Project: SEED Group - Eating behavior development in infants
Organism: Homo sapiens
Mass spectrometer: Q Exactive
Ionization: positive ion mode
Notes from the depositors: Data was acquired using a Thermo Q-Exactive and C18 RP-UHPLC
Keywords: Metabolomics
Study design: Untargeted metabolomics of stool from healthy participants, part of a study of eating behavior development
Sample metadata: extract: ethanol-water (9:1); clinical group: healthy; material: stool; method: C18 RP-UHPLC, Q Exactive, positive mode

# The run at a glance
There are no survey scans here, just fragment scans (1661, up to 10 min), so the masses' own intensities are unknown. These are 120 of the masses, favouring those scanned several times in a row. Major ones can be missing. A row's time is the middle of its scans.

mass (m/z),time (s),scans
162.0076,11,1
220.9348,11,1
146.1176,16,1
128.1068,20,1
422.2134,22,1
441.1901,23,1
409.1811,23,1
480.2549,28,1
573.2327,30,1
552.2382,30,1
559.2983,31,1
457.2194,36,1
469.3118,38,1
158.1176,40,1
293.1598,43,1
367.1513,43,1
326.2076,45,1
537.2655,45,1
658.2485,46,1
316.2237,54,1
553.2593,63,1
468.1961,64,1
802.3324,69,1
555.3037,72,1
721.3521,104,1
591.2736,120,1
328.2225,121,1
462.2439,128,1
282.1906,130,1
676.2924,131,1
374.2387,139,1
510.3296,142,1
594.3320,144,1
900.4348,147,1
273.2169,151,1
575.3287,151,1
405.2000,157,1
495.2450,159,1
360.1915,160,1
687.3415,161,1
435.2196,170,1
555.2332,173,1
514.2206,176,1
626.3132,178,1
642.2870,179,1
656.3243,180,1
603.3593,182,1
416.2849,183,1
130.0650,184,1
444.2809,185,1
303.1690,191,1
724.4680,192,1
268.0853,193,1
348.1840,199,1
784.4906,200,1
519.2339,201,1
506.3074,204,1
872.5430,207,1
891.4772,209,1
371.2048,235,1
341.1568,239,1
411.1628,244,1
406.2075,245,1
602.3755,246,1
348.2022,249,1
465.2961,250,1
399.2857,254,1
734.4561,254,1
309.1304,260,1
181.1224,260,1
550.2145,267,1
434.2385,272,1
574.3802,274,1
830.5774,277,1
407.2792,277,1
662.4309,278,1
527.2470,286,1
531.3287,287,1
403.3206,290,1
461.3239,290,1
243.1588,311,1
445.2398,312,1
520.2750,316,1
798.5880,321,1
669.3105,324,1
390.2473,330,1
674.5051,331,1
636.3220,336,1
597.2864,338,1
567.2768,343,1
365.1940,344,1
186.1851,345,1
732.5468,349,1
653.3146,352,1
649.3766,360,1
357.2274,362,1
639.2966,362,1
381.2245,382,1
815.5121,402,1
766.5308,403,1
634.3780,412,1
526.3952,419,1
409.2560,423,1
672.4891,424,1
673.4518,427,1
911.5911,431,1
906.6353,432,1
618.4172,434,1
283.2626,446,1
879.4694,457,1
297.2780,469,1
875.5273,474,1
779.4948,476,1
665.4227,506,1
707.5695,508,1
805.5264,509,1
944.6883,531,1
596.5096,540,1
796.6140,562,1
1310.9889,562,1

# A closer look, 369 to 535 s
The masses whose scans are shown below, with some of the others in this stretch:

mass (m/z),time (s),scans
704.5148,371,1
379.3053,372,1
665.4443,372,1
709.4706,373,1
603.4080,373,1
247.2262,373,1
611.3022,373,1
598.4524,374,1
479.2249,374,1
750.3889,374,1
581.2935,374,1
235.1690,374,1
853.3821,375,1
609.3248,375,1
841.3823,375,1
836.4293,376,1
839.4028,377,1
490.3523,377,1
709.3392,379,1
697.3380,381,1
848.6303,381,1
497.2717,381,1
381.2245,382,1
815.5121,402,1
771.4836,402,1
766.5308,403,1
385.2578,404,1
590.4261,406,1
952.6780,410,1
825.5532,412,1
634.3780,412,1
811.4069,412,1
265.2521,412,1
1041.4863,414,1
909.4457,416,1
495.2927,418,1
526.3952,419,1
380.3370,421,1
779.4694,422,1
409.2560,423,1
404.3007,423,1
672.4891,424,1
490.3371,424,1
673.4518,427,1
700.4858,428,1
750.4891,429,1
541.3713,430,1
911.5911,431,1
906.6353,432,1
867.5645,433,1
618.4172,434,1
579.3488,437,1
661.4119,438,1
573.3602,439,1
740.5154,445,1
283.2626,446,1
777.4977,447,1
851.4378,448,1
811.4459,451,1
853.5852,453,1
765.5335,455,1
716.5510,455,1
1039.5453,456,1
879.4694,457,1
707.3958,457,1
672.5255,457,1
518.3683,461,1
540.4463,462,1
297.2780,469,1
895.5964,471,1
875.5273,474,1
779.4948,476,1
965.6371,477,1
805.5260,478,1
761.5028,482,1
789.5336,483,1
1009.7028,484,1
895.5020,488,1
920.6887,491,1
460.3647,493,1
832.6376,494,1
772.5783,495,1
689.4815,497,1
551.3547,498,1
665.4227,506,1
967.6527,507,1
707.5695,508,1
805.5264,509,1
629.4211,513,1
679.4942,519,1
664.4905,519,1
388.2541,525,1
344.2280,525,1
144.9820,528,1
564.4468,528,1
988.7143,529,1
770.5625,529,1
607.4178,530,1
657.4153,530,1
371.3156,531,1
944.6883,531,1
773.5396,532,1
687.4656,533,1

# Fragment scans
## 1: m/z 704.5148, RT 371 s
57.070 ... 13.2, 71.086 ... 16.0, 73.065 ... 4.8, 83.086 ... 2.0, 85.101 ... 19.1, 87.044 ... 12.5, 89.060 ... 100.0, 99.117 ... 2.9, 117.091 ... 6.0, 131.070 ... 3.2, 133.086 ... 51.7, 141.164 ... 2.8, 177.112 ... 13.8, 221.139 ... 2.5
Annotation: Tentatively CCCCCCCCCCOCCOCCOCCOCCOCCOCCOCCOCCOCCOCCOCCOCCO or a related isomer (C34H70O13, [M+NH4]+). Likely class: Organooxygen compounds.
Fragment ions:
- 57.070 = C4H9+
- 71.086 = C5H11+
- 73.065 = C4H9O+
- 85.101 = C6H13+
- 87.044 = C4H7O2+
- 89.060 = C4H9O2+
- 117.091 = C6H13O2+
- 177.112 = C8H17O4+

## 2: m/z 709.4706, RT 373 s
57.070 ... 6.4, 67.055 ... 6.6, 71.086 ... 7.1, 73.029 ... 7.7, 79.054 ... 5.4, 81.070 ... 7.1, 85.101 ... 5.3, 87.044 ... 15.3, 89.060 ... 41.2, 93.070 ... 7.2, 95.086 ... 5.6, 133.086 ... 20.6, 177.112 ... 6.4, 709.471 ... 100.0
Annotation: Elutes with scan 1, and the two masses fit one molecule, C34H70O13, as [M+NH4]+ there and [M+Na]+ here. That would make the ion C34H70NaO13+.
Fragment ions:
- 57.070 = C4H9+
- 67.055 = C5H7+
- 71.086 = C5H11+
- 73.029 = C3H5O2+
- 79.054 = C6H7+
- 81.070 = C6H9+
- 85.101 = C6H13+
- 87.044 = C4H7O2+
- 89.060 = C4H9O2+
- 93.070 = C7H9+
- 95.086 = C7H11+
- 177.112 = C8H17O4+
- 709.471 = C34H70NaO13+ (precursor)

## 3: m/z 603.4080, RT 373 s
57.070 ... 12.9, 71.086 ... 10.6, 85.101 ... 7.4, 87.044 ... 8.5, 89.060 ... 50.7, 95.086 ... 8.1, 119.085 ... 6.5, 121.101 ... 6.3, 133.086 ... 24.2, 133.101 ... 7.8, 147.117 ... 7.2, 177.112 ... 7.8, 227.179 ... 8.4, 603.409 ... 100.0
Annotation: Best ion formula, uncertain: C32H59O10+. This ion alone may not settle the call.
Fragment ions:
- 57.070 = C4H9+
- 71.086 = C5H11+
- 85.101 = C6H13+
- 87.044 = C4H7O2+
- 89.060 = C4H9O2+
- 95.086 = C7H11+
- 119.085 = C9H11+
- 121.101 = C9H13+
- 147.117 = C11H15+
- 177.112 = C8H17O4+
- 227.179 = C17H23+
- 603.409 = C32H59O10+ (precursor)

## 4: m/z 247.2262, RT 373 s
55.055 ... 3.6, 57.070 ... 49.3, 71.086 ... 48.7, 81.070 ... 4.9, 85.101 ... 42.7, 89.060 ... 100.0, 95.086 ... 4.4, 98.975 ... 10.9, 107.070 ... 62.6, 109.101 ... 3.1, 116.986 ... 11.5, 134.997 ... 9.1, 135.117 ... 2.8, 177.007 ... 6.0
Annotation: Tentatively 2-(2-decoxyethoxy)ethanol, CCCCCCCCCCOCCOCCO or a related isomer (C14H30O3, [M+H]+). Likely class: Organooxygen compounds.
Fragment ions:
- 57.070 = C4H9+
- 71.086 = C5H11+
- 81.070 = C6H9+
- 85.101 = C6H13+
- 95.086 = C7H11+
- 107.070 = C4H11O3+

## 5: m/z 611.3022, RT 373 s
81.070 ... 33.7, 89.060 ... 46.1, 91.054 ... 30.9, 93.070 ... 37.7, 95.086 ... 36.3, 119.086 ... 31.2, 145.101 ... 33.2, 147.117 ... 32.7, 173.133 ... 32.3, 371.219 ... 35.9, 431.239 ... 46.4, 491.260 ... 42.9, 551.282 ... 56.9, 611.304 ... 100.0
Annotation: Precursor loses C2H4O2 to 551.282, C6H12O6 to 431.239. Fragments with one fitting formula: 173.133 C13H17+, 147.117 C11H15+, 145.101 C11H13+, 119.086 C9H11+, 95.086 C7H11+, 93.070 C7H9+, 91.054 C7H7+, 89.060 C4H9O2+, 81.070 C6H9+. Tentative formulas, best first: C26H47N2O14+ 0.16.

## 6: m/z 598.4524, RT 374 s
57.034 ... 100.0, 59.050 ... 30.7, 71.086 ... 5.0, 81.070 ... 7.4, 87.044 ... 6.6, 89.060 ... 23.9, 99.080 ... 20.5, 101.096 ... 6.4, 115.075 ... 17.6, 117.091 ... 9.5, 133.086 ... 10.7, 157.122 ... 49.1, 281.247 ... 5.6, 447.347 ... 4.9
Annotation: C30H64NO10+; most likely C30H60O10 as [M+NH4]+. No structure assigned.
Fragment ions:
- 57.034 = C3H5O+
- 59.050 = C3H7O+
- 71.086 = C5H11+
- 81.070 = C6H9+
- 87.044 = C4H7O2+
- 89.060 = C4H9O2+
- 99.080 = C6H11O+
- 101.096 = C6H13O+
- 115.075 = C6H11O2+
- 117.091 = C6H13O2+
- 157.122 = C9H17O2+
- 281.247 = C18H33O2+
Possible structures for C30H60O10 [M+NH4]+ (probability):
- C=CCOCC(C)OCC(C)OCC(C)OCC(C)OCC(C)OCC(C)OCC(C)OCC(C)OCC(C)O (in silico) 7%
- C=CCOC(C)COC(C)COC(C)COC(C)COC(C)COC(C)COC(C)COC(C)COC(C)CO (in silico) 4%
- other 89%

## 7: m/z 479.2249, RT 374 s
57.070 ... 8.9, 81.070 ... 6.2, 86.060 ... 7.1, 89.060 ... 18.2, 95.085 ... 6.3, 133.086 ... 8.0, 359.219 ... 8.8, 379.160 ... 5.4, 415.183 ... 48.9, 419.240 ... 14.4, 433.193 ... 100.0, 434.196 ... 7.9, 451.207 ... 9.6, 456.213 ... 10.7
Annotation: Fragments with one fitting formula: 95.085 C7H11+, 89.060 C4H9O2+, 86.060 C4H8NO+, 81.070 C6H9+, 57.070 C4H9+.

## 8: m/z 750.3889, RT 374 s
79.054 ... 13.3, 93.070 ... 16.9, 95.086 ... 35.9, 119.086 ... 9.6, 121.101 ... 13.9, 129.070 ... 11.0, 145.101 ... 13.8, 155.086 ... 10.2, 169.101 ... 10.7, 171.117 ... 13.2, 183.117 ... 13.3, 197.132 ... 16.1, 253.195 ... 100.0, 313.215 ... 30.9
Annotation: Tentative formulas, best first: C35H60NO16+ 0.60. Top candidate: [M+NH4]+ of C35H56O16. Assuming C35H60NO16+: assigned ions: 313.215 C21H29O2+, 253.195 C19H25+, 197.132 C15H17+, 183.117 C14H15+, 171.117 C13H15+, 169.101 C13H13+, 155.086 C12H11+, 145.101 C11H13+, 129.070 C10H9+, 121.101 C9H13+, 119.086 C9H11+, 95.086 C7H11+, 93.070 C7H9+, 79.054 C6H7+.

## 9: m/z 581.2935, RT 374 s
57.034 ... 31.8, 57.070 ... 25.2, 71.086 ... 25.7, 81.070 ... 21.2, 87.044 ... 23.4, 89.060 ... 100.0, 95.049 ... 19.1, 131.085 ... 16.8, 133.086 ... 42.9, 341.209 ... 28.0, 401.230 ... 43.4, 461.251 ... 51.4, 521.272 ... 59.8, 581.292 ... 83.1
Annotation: Precursor loses C2H4O2 to 521.272, C6H12O6 to 401.230. Fragments with one fitting formula: 131.085 C10H11+, 89.060 C4H9O2+, 87.044 C4H7O2+, 81.070 C6H9+, 71.086 C5H11+, 57.070 C4H9+, 57.034 C3H5O+. Tentative formulas, best first: C28H46NaO11+ 0.10.

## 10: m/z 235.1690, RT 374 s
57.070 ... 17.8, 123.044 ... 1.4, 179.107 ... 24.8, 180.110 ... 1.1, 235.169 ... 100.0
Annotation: Likely 3,5-Ditert-butyl-4-hydroxybenzaldehyde, CC(C)(C)c1cc(C=O)cc(C(C)(C)C)c1O (C15H22O2, [M+H]+).
Fragment ions:
- 57.070 = C4H9+ (piece *C(C)(C)C)
- 123.044 = C7H7O2+
- 179.107 = C11H15O2+ (piece *c1cc(C=O)cc(C(C)(C)C)c1O)
- 235.169 = C15H23O2+ (precursor)
Possible structures for C15H22O2 [M+H]+ (probability):
- 3,5-Ditert-butyl-4-hydroxybenzaldehyde, CC(C)(C)c1cc(C=O)cc(C(C)(C)C)c1O 88%
- 3,5-Di-tert-butylsalicylaldehyde, CC(C)(C)c1cc(C=O)c(O)c(C(C)(C)C)c1 6%
- other 6%

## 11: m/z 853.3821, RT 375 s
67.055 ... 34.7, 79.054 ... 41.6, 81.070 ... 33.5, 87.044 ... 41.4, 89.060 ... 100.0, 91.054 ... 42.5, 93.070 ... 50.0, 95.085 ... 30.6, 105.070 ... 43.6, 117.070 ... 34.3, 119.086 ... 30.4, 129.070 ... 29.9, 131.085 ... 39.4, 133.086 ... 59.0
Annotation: Fragments with one fitting formula: 131.085 C10H11+, 129.070 C10H9+, 119.086 C9H11+, 117.070 C9H9+, 105.070 C8H9+, 95.085 C7H11+, 93.070 C7H9+, 91.054 C7H7+, 89.060 C4H9O2+, 87.044 C4H7O2+, 81.070 C6H9+, 79.054 C6H7+, 67.055 C5H7+.

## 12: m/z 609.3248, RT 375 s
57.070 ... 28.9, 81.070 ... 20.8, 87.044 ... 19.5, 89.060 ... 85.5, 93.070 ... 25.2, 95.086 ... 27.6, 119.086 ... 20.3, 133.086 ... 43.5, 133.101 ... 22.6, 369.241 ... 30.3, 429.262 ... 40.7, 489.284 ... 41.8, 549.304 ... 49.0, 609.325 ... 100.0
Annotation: Precursor loses C2H4O2 to 549.304, C6H12O6 to 429.262. Fragments with one fitting formula: 119.086 C9H11+, 95.086 C7H11+, 93.070 C7H9+, 89.060 C4H9O2+, 87.044 C4H7O2+, 81.070 C6H9+, 57.070 C4H9+. Tentative formulas, best first: C32H49O11+ 0.29.

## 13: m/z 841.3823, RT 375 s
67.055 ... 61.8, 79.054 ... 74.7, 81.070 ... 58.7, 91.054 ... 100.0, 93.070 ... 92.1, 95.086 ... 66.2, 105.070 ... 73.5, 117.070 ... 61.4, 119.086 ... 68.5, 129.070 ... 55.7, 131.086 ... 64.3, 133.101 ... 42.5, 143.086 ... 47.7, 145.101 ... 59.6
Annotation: Fragments with one fitting formula: 145.101 C11H13+, 143.086 C11H11+, 131.086 C10H11+, 129.070 C10H9+, 119.086 C9H11+, 117.070 C9H9+, 105.070 C8H9+, 95.086 C7H11+, 93.070 C7H9+, 91.054 C7H7+, 81.070 C6H9+, 79.054 C6H7+, 67.055 C5H7+.

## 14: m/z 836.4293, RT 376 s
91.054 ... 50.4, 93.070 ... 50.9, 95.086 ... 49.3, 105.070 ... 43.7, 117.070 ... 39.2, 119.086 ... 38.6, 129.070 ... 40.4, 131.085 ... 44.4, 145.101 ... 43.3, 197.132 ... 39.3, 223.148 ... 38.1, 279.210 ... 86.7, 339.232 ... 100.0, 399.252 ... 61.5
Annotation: Fragments with one fitting formula: 145.101 C11H13+, 131.085 C10H11+, 129.070 C10H9+, 119.086 C9H11+, 117.070 C9H9+, 105.070 C8H9+, 95.086 C7H11+, 93.070 C7H9+, 91.054 C7H7+.

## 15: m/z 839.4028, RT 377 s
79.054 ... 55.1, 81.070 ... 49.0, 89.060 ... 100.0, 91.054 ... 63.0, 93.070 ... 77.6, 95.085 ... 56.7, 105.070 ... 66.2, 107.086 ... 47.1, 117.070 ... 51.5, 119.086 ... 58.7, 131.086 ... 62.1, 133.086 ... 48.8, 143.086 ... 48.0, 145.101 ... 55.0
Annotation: Fragments with one fitting formula: 145.101 C11H13+, 143.086 C11H11+, 131.086 C10H11+, 119.086 C9H11+, 117.070 C9H9+, 107.086 C8H11+, 105.070 C8H9+, 95.085 C7H11+, 93.070 C7H9+, 91.054 C7H7+, 89.060 C4H9O2+, 81.070 C6H9+, 79.054 C6H7+. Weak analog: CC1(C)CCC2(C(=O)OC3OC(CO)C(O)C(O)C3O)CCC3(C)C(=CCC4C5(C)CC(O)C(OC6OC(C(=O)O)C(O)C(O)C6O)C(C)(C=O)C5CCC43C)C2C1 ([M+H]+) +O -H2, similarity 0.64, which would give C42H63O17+.

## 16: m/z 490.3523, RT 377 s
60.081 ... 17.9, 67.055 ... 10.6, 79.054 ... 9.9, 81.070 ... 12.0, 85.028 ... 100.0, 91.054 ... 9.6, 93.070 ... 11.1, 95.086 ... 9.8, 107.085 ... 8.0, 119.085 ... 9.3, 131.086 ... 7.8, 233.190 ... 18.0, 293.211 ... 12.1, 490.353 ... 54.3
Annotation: A weak lead: CAR 22:5;O, C29H47NO5, [M+H]+.
Fragment ions:
- 60.081 = C3H10N+
- 67.055 = C5H7+
- 79.054 = C6H7+
- 81.070 = C6H9+
- 85.028 = C4H5O2+
- 91.054 = C7H7+
- 93.070 = C7H9+
- 95.086 = C7H11+
- 107.085 = C8H11+
- 119.085 = C9H11+
- 131.086 = C10H11+
- 233.190 = C16H25O+
- 293.211 = C18H29O3+
- 490.353 = C29H48NO5+ (precursor)

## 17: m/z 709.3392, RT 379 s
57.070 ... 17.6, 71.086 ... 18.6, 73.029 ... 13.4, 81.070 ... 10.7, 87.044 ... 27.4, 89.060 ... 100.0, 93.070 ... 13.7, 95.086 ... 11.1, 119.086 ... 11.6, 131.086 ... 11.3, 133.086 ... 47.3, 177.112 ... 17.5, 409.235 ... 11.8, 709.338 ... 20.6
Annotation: Fragments with one fitting formula: 131.086 C10H11+, 119.086 C9H11+, 95.086 C7H11+, 93.070 C7H9+, 89.060 C4H9O2+, 87.044 C4H7O2+, 81.070 C6H9+, 73.029 C3H5O2+, 71.086 C5H11+, 57.070 C4H9+. Tentative formulas, best first: C31H53N2O16+ 0.27; C29H58O17P+ 0.21; C36H53O14+ 0.11.

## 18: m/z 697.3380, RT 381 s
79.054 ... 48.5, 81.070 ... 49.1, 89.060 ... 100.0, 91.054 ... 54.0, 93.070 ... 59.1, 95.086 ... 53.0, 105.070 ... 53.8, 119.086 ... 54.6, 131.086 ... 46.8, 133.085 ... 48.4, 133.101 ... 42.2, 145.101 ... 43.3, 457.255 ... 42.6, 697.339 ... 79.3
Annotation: Fragments with one fitting formula: 145.101 C11H13+, 131.086 C10H11+, 119.086 C9H11+, 105.070 C8H9+, 95.086 C7H11+, 93.070 C7H9+, 91.054 C7H7+, 89.060 C4H9O2+, 81.070 C6H9+, 79.054 C6H7+. Tentative formulas, best first: C42H49O9+ 0.36.

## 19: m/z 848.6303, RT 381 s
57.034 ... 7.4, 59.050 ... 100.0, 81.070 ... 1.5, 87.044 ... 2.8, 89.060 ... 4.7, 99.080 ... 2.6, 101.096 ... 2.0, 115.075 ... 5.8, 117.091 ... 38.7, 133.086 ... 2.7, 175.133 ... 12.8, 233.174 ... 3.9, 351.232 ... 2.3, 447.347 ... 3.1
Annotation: Likely CC(O)COC(C)COC(C)COC(C)COC(C)COC(C)COC(C)COC(C)COC(C)COC(C)COC(C)COC(C)COC(C)COC(C)CO (C42H86O15, [M+NH4]+). Likely class: Organooxygen compounds.
Fragment ions:
- 57.034 = C3H5O+
- 59.050 = C3H7O+
- 89.060 = C4H9O2+ (piece *COC(C)CO)
- 115.075 = C6H11O2+
- 117.091 = C6H13O2+
- 175.133 = C9H19O3+
Possible structures for C42H86O15 [M+NH4]+ (probability):
- CC(O)COC(C)COC(C)COC(C)COC(C)COC(C)COC(C)COC(C)COC(C)COC(C)COC(C)COC(C)COC(C)COC(C)CO 78%
- other 22%

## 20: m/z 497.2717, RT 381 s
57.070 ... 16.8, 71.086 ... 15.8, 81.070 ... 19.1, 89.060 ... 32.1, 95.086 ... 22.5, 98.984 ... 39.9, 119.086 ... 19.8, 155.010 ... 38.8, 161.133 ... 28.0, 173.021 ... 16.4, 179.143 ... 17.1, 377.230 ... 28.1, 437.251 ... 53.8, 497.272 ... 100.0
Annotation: C24H42NaO9+; most likely C24H42O9 as [M+Na]+. No structure assigned.
Fragment ions:
- 57.070 = C4H9+
- 71.086 = C5H11+
- 81.070 = C6H9+
- 89.060 = C4H9O2+
- 95.086 = C7H11+
- 119.086 = C9H11+
- 161.133 = C12H17+
- 179.143 = C12H19O+
- 377.230 = C20H34NaO5+
- 437.251 = C22H38NaO7+ loss of C2H4O2
- 497.272 = C24H42NaO9+ (precursor)

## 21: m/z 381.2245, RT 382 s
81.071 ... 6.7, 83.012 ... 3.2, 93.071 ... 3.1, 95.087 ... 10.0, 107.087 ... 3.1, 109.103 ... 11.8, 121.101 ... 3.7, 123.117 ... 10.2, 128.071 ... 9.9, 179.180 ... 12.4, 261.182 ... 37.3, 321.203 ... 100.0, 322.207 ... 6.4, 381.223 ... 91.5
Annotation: C19H34NaO6+; most likely C19H34O6 as [M+Na]+. No structure assigned. A better scan would help confirm this.
Fragment ions:
- 123.117 = C9H15+
- 179.180 = C13H23+
- 261.182 = C15H26NaO2+
- 321.203 = C17H30NaO4+ loss of C2H4O2
- 381.223 = C19H34NaO6+ (precursor)

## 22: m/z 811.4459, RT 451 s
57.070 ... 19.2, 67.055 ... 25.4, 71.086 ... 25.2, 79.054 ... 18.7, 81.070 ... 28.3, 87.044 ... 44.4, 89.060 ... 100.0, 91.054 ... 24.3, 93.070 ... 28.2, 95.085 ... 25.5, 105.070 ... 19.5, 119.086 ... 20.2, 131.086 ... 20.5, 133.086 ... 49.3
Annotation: Fragments with one fitting formula: 131.086 C10H11+, 119.086 C9H11+, 105.070 C8H9+, 95.085 C7H11+, 93.070 C7H9+, 91.054 C7H7+, 89.060 C4H9O2+, 87.044 C4H7O2+, 81.070 C6H9+, 79.054 C6H7+, 71.086 C5H11+, 67.055 C5H7+, 57.070 C4H9+.

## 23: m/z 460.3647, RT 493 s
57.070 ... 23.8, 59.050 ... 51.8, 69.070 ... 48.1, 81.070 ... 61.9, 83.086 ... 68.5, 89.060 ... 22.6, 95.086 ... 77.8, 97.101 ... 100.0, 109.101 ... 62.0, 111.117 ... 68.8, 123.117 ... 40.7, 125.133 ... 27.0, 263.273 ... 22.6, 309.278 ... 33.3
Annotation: C25H50NO6+; most likely C25H46O6 as [M+NH4]+. No structure assigned.
Fragment ions:
- 57.070 = C4H9+
- 59.050 = C3H7O+
- 69.070 = C5H9+
- 81.070 = C6H9+
- 83.086 = C6H11+
- 95.086 = C7H11+
- 97.101 = C7H13+
- 109.101 = C8H13+
- 111.117 = C8H15+
- 123.117 = C9H15+
- 125.133 = C9H17+
- 263.273 = C19H35+
- 309.278 = C20H37O2+

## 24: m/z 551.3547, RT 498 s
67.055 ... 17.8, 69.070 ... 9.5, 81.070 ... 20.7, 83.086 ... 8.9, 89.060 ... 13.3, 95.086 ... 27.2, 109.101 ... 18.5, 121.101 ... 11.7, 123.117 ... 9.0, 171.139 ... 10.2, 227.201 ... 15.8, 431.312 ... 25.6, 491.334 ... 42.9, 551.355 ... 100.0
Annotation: C29H52NaO8+; most likely C29H52O8 as [M+Na]+. No structure assigned. This ion alone may not settle the call.
Fragment ions:
- 67.055 = C5H7+
- 69.070 = C5H9+
- 81.070 = C6H9+
- 83.086 = C6H11+
- 95.086 = C7H11+
- 109.101 = C8H13+
- 121.101 = C9H13+
- 123.117 = C9H15+
- 171.139 = C10H19O2+
- 227.201 = C14H27O2+
- 431.312 = C25H44NaO4+
- 491.334 = C27H48NaO6+ loss of C2H4O2
- 551.355 = C29H52NaO8+ (precursor)

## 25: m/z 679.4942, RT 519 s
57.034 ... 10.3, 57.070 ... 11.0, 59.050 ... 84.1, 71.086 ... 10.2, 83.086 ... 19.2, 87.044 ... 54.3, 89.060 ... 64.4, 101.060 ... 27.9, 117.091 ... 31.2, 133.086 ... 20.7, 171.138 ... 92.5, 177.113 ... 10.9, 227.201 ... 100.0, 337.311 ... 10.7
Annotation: Best ion formula, uncertain: C36H71O11+.
Fragment ions:
- 57.034 = C3H5O+
- 57.070 = C4H9+
- 59.050 = C3H7O+
- 71.086 = C5H11+
- 83.086 = C6H11+
- 87.044 = C4H7O2+
- 89.060 = C4H9O2+
- 101.060 = C5H9O2+
- 117.091 = C6H13O2+
- 171.138 = C10H19O2+
- 177.113 = C8H17O4+
- 227.201 = C14H27O2+
- 337.311 = C22H41O2+
Possible structures for C36H70O11 [M+H]+ (probability):
- CCCCCCCCCCCC(=O)OCCOCCOCCOCCOCCOCCOCCOCCOC(=O)C(CC)CCCC 11%
- CCCCCCCCCCCC(=O)OCCOCCOCCOCCOCCOCCOCCOCCOC(=O)CCCCCCC 4%
- other 85%

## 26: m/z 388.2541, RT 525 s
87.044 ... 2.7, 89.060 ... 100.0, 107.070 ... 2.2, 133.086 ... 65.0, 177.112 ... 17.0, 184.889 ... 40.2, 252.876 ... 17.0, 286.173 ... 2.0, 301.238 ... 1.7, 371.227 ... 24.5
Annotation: Octaethylene glycol, OCCOCCOCCOCCOCCOCCOCCOCCO; C16H34O9, [M+NH4]+. No standard was run. Likely class: Organooxygen compounds.
Fragment ions:
- 89.060 = C4H9O2+ (piece *CCOCCO)
- 177.112 = C8H17O4+ (piece *CCOCCOCCOCCO)
- 371.227 = C16H35O9+ loss of NH3
Possible structures for C16H34O9 [M+NH4]+ (probability):
- Octaethylene glycol, OCCOCCOCCOCCOCCOCCOCCOCCO 91%
- other 9%

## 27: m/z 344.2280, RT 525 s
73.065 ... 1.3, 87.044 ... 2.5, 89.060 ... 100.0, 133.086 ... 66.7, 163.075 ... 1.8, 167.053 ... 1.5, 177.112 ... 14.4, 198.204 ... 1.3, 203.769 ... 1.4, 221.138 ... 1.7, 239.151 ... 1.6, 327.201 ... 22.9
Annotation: heptaethylene glycol, OCCOCCOCCOCCOCCOCCOCCO; C14H30O8, [M+NH4]+. No standard was run. Likely class: Organooxygen compounds.
Fragment ions:
- 89.060 = C4H9O2+ (piece *CCOCCO)
- 177.112 = C8H17O4+ (piece *CCOCCOCCOCCO)
- 327.201 = C14H31O8+ loss of NH3
Possible structures for C14H30O8 [M+NH4]+ (probability):
- heptaethylene glycol, OCCOCCOCCOCCOCCOCCOCCO 96%
- other 4%

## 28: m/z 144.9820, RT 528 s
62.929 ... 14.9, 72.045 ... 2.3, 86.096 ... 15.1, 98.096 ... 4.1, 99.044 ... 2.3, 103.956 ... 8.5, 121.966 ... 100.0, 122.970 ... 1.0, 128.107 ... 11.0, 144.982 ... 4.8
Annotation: Reads as inorganic or metal-containing ion. A better scan would help confirm this.

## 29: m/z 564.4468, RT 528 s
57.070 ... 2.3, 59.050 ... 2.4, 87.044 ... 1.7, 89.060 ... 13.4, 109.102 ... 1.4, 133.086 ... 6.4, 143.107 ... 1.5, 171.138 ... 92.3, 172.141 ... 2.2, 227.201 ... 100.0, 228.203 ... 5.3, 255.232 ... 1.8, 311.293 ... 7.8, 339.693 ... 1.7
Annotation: [M+NH4]+ of C30H58O8; probably CCCCCCCCCCCC(=O)OCCOCCOCCOCCOCCOC(=O)CCCCCCC or a near isomer. Likely class: Glycerolipids.
Fragment ions:
- 171.138 = C10H19O2+
- 227.201 = C14H27O2+
- 311.293 = C20H39O2+

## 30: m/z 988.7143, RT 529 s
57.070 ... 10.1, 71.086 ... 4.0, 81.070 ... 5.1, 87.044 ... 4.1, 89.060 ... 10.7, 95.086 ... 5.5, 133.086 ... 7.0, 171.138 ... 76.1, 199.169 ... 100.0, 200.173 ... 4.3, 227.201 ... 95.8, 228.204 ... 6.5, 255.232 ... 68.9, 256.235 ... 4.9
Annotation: C50H102NO17+; most likely C50H98O17 as [M+NH4]+. No structure assigned.
Fragment ions:
- 57.070 = C4H9+
- 81.070 = C6H9+
- 87.044 = C4H7O2+
- 89.060 = C4H9O2+
- 95.086 = C7H11+
- 171.138 = C10H19O2+
- 199.169 = C12H23O2+
- 227.201 = C14H27O2+
- 255.232 = C16H31O2+
Possible structures for C50H98O17 [M+NH4]+ (probability):
- CCCCCCCCCCCC(=O)OCCOCCOCCOCCOCCOCCOCCOCCOCCOCCOCCOCCOCCOCCOC(=O)CCCCCCCCC (in silico) 16%
- other 84%

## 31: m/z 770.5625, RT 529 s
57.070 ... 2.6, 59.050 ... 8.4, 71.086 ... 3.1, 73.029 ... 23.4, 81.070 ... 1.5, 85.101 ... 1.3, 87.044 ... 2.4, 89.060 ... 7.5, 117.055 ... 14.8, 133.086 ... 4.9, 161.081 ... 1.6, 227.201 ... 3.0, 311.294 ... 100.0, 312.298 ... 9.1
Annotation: Tentatively CCCCCCCCCCCCCCCCCC(=O)OCCOCCOCCOCCOCCOCCOCCOCCOCCOCCC(=O)O or a related isomer (C39H76O13, [M+NH4]+).
Fragment ions:
- 59.050 = C3H7O+
- 73.029 = C3H5O2+
- 89.060 = C4H9O2+
- 117.055 = C5H9O3+
- 311.294 = C20H39O2+

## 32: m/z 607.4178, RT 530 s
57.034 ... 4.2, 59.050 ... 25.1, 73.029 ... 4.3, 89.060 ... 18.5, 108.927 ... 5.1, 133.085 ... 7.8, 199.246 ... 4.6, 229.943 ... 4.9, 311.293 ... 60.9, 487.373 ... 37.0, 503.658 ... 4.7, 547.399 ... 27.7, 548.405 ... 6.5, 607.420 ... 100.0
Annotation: C33H60NaO8+; most likely C33H60O8 as [M+Na]+. No structure assigned.
Fragment ions:
- 57.034 = C3H5O+
- 59.050 = C3H7O+
- 73.029 = C3H5O2+
- 311.293 = C20H39O2+
- 487.373 = C29H52NaO4+
- 607.420 = C33H60NaO8+ (precursor)

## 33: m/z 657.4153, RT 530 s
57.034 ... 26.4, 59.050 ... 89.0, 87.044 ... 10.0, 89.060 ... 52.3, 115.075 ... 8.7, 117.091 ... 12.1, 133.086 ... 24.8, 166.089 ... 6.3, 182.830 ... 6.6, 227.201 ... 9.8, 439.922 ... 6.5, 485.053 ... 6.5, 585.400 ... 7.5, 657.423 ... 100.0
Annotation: Fragments with one fitting formula: 89.060 C4H9O2+, 87.044 C4H7O2+, 59.050 C3H7O+, 57.034 C3H5O+.

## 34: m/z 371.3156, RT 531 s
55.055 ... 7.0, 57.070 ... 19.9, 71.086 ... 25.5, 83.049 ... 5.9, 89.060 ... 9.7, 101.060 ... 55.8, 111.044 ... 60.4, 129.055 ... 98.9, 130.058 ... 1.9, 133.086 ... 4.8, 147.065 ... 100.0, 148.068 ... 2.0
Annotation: [M+H]+, C22H42O4, CCCCC(CC)COC(=O)CCCCC(=O)OCC(CC)CCCC, Di(2-ethylhexyl) adipate [level 2] No standard was run, so an isomer is possible. Belongs to Lipids and lipid-like molecules > Fatty Acyls.
Fragment ions:
- 55.055 = C4H7+
- 57.070 = C4H9+ (piece *CCCC)
- 71.086 = C5H11+
- 83.049 = C5H7O+
- 101.060 = C5H9O2+
- 111.044 = C6H7O2+
- 129.055 = C6H9O3+
- 147.065 = C6H11O4+

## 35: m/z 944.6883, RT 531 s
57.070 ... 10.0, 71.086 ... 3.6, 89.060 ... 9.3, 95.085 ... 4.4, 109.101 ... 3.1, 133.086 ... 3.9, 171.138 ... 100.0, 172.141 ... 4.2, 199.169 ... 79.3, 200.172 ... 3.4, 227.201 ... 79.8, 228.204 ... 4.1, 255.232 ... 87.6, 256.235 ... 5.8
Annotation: C48H98NO16+; most likely C48H94O16 as [M+NH4]+. No structure assigned. Likely class: Glycerolipids.
Fragment ions:
- 57.070 = C4H9+
- 89.060 = C4H9O2+
- 95.085 = C7H11+
- 171.138 = C10H19O2+
- 199.169 = C12H23O2+
- 227.201 = C14H27O2+
- 255.232 = C16H31O2+
Possible structures for C48H94O16 [M+NH4]+ (probability):
- CCCCCCCCCCCCCC(=O)OCCOCCOCCOCCOCCOCCOCCOCCOCCOCCOCCOCCOCCOC(=O)CCCCCCC (in silico) 11%
- CCCCCCCCCCCC(=O)OCCOCCOCCOCCOCCOCCOCCOCCOCCOCCOCCOCCOCCOC(=O)CCCCCCCCC (in silico) 10%
- other 79%

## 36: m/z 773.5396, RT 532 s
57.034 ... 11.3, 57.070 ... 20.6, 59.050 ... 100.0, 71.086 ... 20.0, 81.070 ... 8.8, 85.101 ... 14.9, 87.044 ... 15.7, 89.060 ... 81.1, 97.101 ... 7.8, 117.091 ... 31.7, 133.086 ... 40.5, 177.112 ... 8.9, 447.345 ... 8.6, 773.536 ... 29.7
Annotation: Tentatively CCCCCCCCCCCC(=O)OCCOCCOCCOCCOCCOCCOCCOCCOCCOC(=O)CCCCCCCCC or a related isomer (C40H78O12, [M+Na]+). This ion alone may not settle the call.
Fragment ions:
- 57.034 = C3H5O+
- 57.070 = C4H9+
- 59.050 = C3H7O+
- 71.086 = C5H11+
- 81.070 = C6H9+
- 85.101 = C6H13+
- 87.044 = C4H7O2+
- 89.060 = C4H9O2+
- 97.101 = C7H13+
- 117.091 = C6H13O2+
- 177.112 = C8H17O4+
- 447.345 = C26H48NaO4+
- 773.536 = C40H78NaO12+ (precursor)

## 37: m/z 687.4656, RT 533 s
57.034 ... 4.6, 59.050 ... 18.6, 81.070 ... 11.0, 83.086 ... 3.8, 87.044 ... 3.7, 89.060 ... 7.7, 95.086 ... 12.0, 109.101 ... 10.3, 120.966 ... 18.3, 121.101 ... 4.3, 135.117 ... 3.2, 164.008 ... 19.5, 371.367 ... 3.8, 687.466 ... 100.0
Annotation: C35H68NaO11+; most likely C35H68O11 as [M+Na]+. No structure assigned. This ion alone may not settle the call.
Fragment ions:
- 57.034 = C3H5O+
- 59.050 = C3H7O+
- 81.070 = C6H9+
- 83.086 = C6H11+
- 87.044 = C4H7O2+
- 89.060 = C4H9O2+
- 95.086 = C7H11+
- 109.101 = C8H13+
- 121.101 = C9H13+
- 135.117 = C10H15+
- 371.367 = C27H47+
- 687.466 = C35H68NaO11+ (precursor)

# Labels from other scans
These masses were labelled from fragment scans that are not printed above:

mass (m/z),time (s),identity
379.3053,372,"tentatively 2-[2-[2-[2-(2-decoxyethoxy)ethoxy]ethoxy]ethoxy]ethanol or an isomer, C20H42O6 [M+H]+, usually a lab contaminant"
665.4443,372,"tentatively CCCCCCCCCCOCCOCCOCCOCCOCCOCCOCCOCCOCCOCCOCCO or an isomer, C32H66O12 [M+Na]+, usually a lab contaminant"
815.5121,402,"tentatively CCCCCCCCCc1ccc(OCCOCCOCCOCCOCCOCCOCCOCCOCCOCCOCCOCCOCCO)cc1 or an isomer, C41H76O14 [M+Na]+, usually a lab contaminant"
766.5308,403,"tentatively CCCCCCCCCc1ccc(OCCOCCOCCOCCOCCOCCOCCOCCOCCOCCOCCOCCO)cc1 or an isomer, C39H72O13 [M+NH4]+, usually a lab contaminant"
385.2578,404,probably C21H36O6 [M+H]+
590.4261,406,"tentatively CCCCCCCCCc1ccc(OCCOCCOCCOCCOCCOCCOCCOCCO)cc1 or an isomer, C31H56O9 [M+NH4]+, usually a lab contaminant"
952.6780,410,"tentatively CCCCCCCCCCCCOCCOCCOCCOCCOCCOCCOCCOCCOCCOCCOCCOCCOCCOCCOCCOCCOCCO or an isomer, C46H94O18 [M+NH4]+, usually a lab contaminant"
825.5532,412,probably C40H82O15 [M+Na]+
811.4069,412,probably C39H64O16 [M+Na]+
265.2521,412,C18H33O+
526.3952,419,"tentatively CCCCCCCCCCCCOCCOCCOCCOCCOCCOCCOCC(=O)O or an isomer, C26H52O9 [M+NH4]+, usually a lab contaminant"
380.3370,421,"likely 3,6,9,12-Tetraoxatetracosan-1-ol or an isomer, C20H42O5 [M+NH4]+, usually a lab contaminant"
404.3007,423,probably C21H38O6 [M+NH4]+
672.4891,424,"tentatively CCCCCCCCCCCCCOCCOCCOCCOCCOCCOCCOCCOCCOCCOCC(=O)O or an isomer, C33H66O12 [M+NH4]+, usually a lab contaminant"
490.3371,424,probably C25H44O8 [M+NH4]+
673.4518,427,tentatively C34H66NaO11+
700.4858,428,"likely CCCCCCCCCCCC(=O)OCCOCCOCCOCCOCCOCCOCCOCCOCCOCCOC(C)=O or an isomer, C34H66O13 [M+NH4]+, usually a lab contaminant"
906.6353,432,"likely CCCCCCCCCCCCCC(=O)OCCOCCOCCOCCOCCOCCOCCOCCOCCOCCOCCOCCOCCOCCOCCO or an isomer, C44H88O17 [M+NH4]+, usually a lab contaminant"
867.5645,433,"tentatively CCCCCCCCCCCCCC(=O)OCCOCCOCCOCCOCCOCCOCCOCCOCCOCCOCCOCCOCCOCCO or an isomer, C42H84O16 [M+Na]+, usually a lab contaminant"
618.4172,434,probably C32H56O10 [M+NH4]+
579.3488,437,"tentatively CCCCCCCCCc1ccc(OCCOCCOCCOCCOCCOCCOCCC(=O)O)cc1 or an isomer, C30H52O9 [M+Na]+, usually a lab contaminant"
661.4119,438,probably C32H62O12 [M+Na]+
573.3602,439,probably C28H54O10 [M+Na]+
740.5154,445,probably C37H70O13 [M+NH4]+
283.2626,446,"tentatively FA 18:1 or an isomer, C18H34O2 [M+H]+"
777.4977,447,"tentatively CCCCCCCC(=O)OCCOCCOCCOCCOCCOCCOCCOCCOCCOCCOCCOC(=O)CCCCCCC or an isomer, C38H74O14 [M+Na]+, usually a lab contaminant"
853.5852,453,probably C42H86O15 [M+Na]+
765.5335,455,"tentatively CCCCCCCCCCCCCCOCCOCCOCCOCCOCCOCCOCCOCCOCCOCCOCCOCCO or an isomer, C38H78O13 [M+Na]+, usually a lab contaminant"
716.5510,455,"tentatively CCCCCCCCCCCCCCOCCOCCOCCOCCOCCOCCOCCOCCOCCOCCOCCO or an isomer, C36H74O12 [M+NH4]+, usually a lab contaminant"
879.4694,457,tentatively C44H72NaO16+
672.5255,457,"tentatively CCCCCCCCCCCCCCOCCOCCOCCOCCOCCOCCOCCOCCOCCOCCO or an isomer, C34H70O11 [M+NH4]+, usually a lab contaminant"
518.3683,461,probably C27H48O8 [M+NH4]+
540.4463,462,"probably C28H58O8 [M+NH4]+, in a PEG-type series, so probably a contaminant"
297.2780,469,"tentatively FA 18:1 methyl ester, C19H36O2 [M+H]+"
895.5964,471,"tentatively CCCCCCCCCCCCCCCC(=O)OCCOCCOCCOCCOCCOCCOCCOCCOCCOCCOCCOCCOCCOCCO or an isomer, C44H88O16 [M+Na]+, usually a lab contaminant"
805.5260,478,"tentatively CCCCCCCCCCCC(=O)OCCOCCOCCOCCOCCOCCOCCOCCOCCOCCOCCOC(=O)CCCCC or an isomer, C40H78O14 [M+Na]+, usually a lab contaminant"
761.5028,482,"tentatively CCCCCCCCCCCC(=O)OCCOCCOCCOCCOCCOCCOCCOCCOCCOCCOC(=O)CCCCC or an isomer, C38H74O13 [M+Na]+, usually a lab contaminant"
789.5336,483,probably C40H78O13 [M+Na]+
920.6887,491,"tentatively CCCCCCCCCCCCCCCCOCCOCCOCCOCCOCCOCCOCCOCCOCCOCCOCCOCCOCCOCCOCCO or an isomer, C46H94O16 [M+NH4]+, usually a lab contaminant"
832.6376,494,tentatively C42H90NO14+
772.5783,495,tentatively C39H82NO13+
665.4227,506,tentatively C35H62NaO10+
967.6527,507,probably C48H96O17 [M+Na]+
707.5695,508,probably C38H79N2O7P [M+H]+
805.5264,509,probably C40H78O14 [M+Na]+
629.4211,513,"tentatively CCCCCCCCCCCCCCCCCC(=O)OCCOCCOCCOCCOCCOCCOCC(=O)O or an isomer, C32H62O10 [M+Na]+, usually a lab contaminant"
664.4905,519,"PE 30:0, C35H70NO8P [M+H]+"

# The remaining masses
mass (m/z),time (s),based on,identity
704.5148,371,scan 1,"tentatively CCCCCCCCCCOCCOCCOCCOCCOCCOCCOCCOCCOCCOCCOCCOCCO or an isomer, C34H70O13 [M+NH4]+, usually a lab contaminant"
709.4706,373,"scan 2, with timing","probably [M+Na]+ of the molecule that gives 704.5148 (C34H70O13), usually a lab contaminant"
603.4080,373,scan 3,tentatively C32H59O10+
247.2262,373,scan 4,"tentatively 2-(2-decoxyethoxy)ethanol or an isomer, C14H30O3 [M+H]+, usually a lab contaminant"
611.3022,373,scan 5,no label
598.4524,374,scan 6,probably C30H60O10 [M+NH4]+
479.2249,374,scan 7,no label
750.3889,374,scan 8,no label
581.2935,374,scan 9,no label
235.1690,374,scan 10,"likely 3,5-Ditert-butyl-4-hydroxybenzaldehyde, C15H22O2 [M+H]+, usually a lab contaminant"
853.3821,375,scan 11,no label
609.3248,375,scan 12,no label
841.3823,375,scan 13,no label
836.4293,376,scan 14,no label
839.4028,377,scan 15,no label
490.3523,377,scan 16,"tentatively CAR 22:5;O, C29H47NO5 [M+H]+"
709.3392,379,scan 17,no label
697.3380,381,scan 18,no label
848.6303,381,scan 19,"likely CC(O)COC(C)COC(C)COC(C)COC(C)COC(C)COC(C)COC(C)COC(C)COC(C)COC(C)COC(C)COC(C)COC(C)CO, C42H86O15 [M+NH4]+, usually a lab contaminant"
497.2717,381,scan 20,probably C24H42O9 [M+Na]+
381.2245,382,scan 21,probably C19H34O6 [M+Na]+
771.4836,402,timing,"probably [M+Na]+ of the molecule that gives 766.5308 (C39H72O13), usually a lab contaminant"
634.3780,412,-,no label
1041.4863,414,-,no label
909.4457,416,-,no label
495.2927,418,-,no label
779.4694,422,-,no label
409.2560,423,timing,probably [M+Na]+ of the molecule that gives 404.3007 (C21H38O6)
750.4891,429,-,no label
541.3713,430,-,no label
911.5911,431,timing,"probably [M+Na]+ of the molecule that gives 906.6353 (C44H88O17), usually a lab contaminant"
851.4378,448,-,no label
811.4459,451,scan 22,no label
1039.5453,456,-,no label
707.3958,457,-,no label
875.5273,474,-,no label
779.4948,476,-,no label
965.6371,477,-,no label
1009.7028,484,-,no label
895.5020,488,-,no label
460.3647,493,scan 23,probably C25H46O6 [M+NH4]+
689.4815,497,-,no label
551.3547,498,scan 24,probably C29H52O8 [M+Na]+
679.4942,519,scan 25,tentatively C36H71O11+
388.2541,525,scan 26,"Octaethylene glycol, C16H34O9 [M+NH4]+, usually a lab contaminant"
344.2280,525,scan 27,"heptaethylene glycol, C14H30O8 [M+NH4]+, usually a lab contaminant"
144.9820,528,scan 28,probably an inorganic or metal-containing ion
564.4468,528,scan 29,"likely CCCCCCCCCCCC(=O)OCCOCCOCCOCCOCCOC(=O)CCCCCCC or an isomer, C30H58O8 [M+NH4]+, usually a lab contaminant"
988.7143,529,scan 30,probably C50H98O17 [M+NH4]+
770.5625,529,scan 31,"tentatively CCCCCCCCCCCCCCCCCC(=O)OCCOCCOCCOCCOCCOCCOCCOCCOCCOCCC(=O)O or an isomer, C39H76O13 [M+NH4]+, usually a lab contaminant"
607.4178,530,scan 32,probably C33H60O8 [M+Na]+
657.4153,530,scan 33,no label
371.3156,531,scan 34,"putatively Di(2-ethylhexyl) adipate, C22H42O4 [M+H]+, usually a lab contaminant"
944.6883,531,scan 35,probably C48H94O16 [M+NH4]+
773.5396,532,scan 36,"tentatively CCCCCCCCCCCC(=O)OCCOCCOCCOCCOCCOCCOCCOCCOCCOC(=O)CCCCCCCCC or an isomer, C40H78O12 [M+Na]+, usually a lab contaminant"
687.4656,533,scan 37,probably C35H68O11 [M+Na]+

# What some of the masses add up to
- At 371 s, 2 masses probably come from one molecule, tentatively CCCCCCCCCCOCCOCCOCCOCCOCCOCCOCCOCCOCCOCCOCCOCCO or an isomer (C34H70O13), usually a lab contaminant: 704.5148 [M+NH4]+ and 709.4706 [M+Na]+.
- At 403 s, 2 masses probably come from one molecule, tentatively CCCCCCCCCc1ccc(OCCOCCOCCOCCOCCOCCOCCOCCOCCOCCOCCOCCO)cc1 or an isomer (C39H72O13), usually a lab contaminant: 766.5308 [M+NH4]+ and 771.4836 [M+Na]+.
- At 423 s, 2 masses probably come from one molecule, C21H38O6: 404.3007 [M+NH4]+ and 409.2560 [M+Na]+.
- At 432 s, 2 masses probably come from one molecule, likely CCCCCCCCCCCCCC(=O)OCCOCCOCCOCCOCCOCCOCCOCCOCCOCCOCCOCCOCCOCCOCCO or an isomer (C44H88O17), usually a lab contaminant: 906.6353 [M+NH4]+ and 911.5911 [M+Na]+.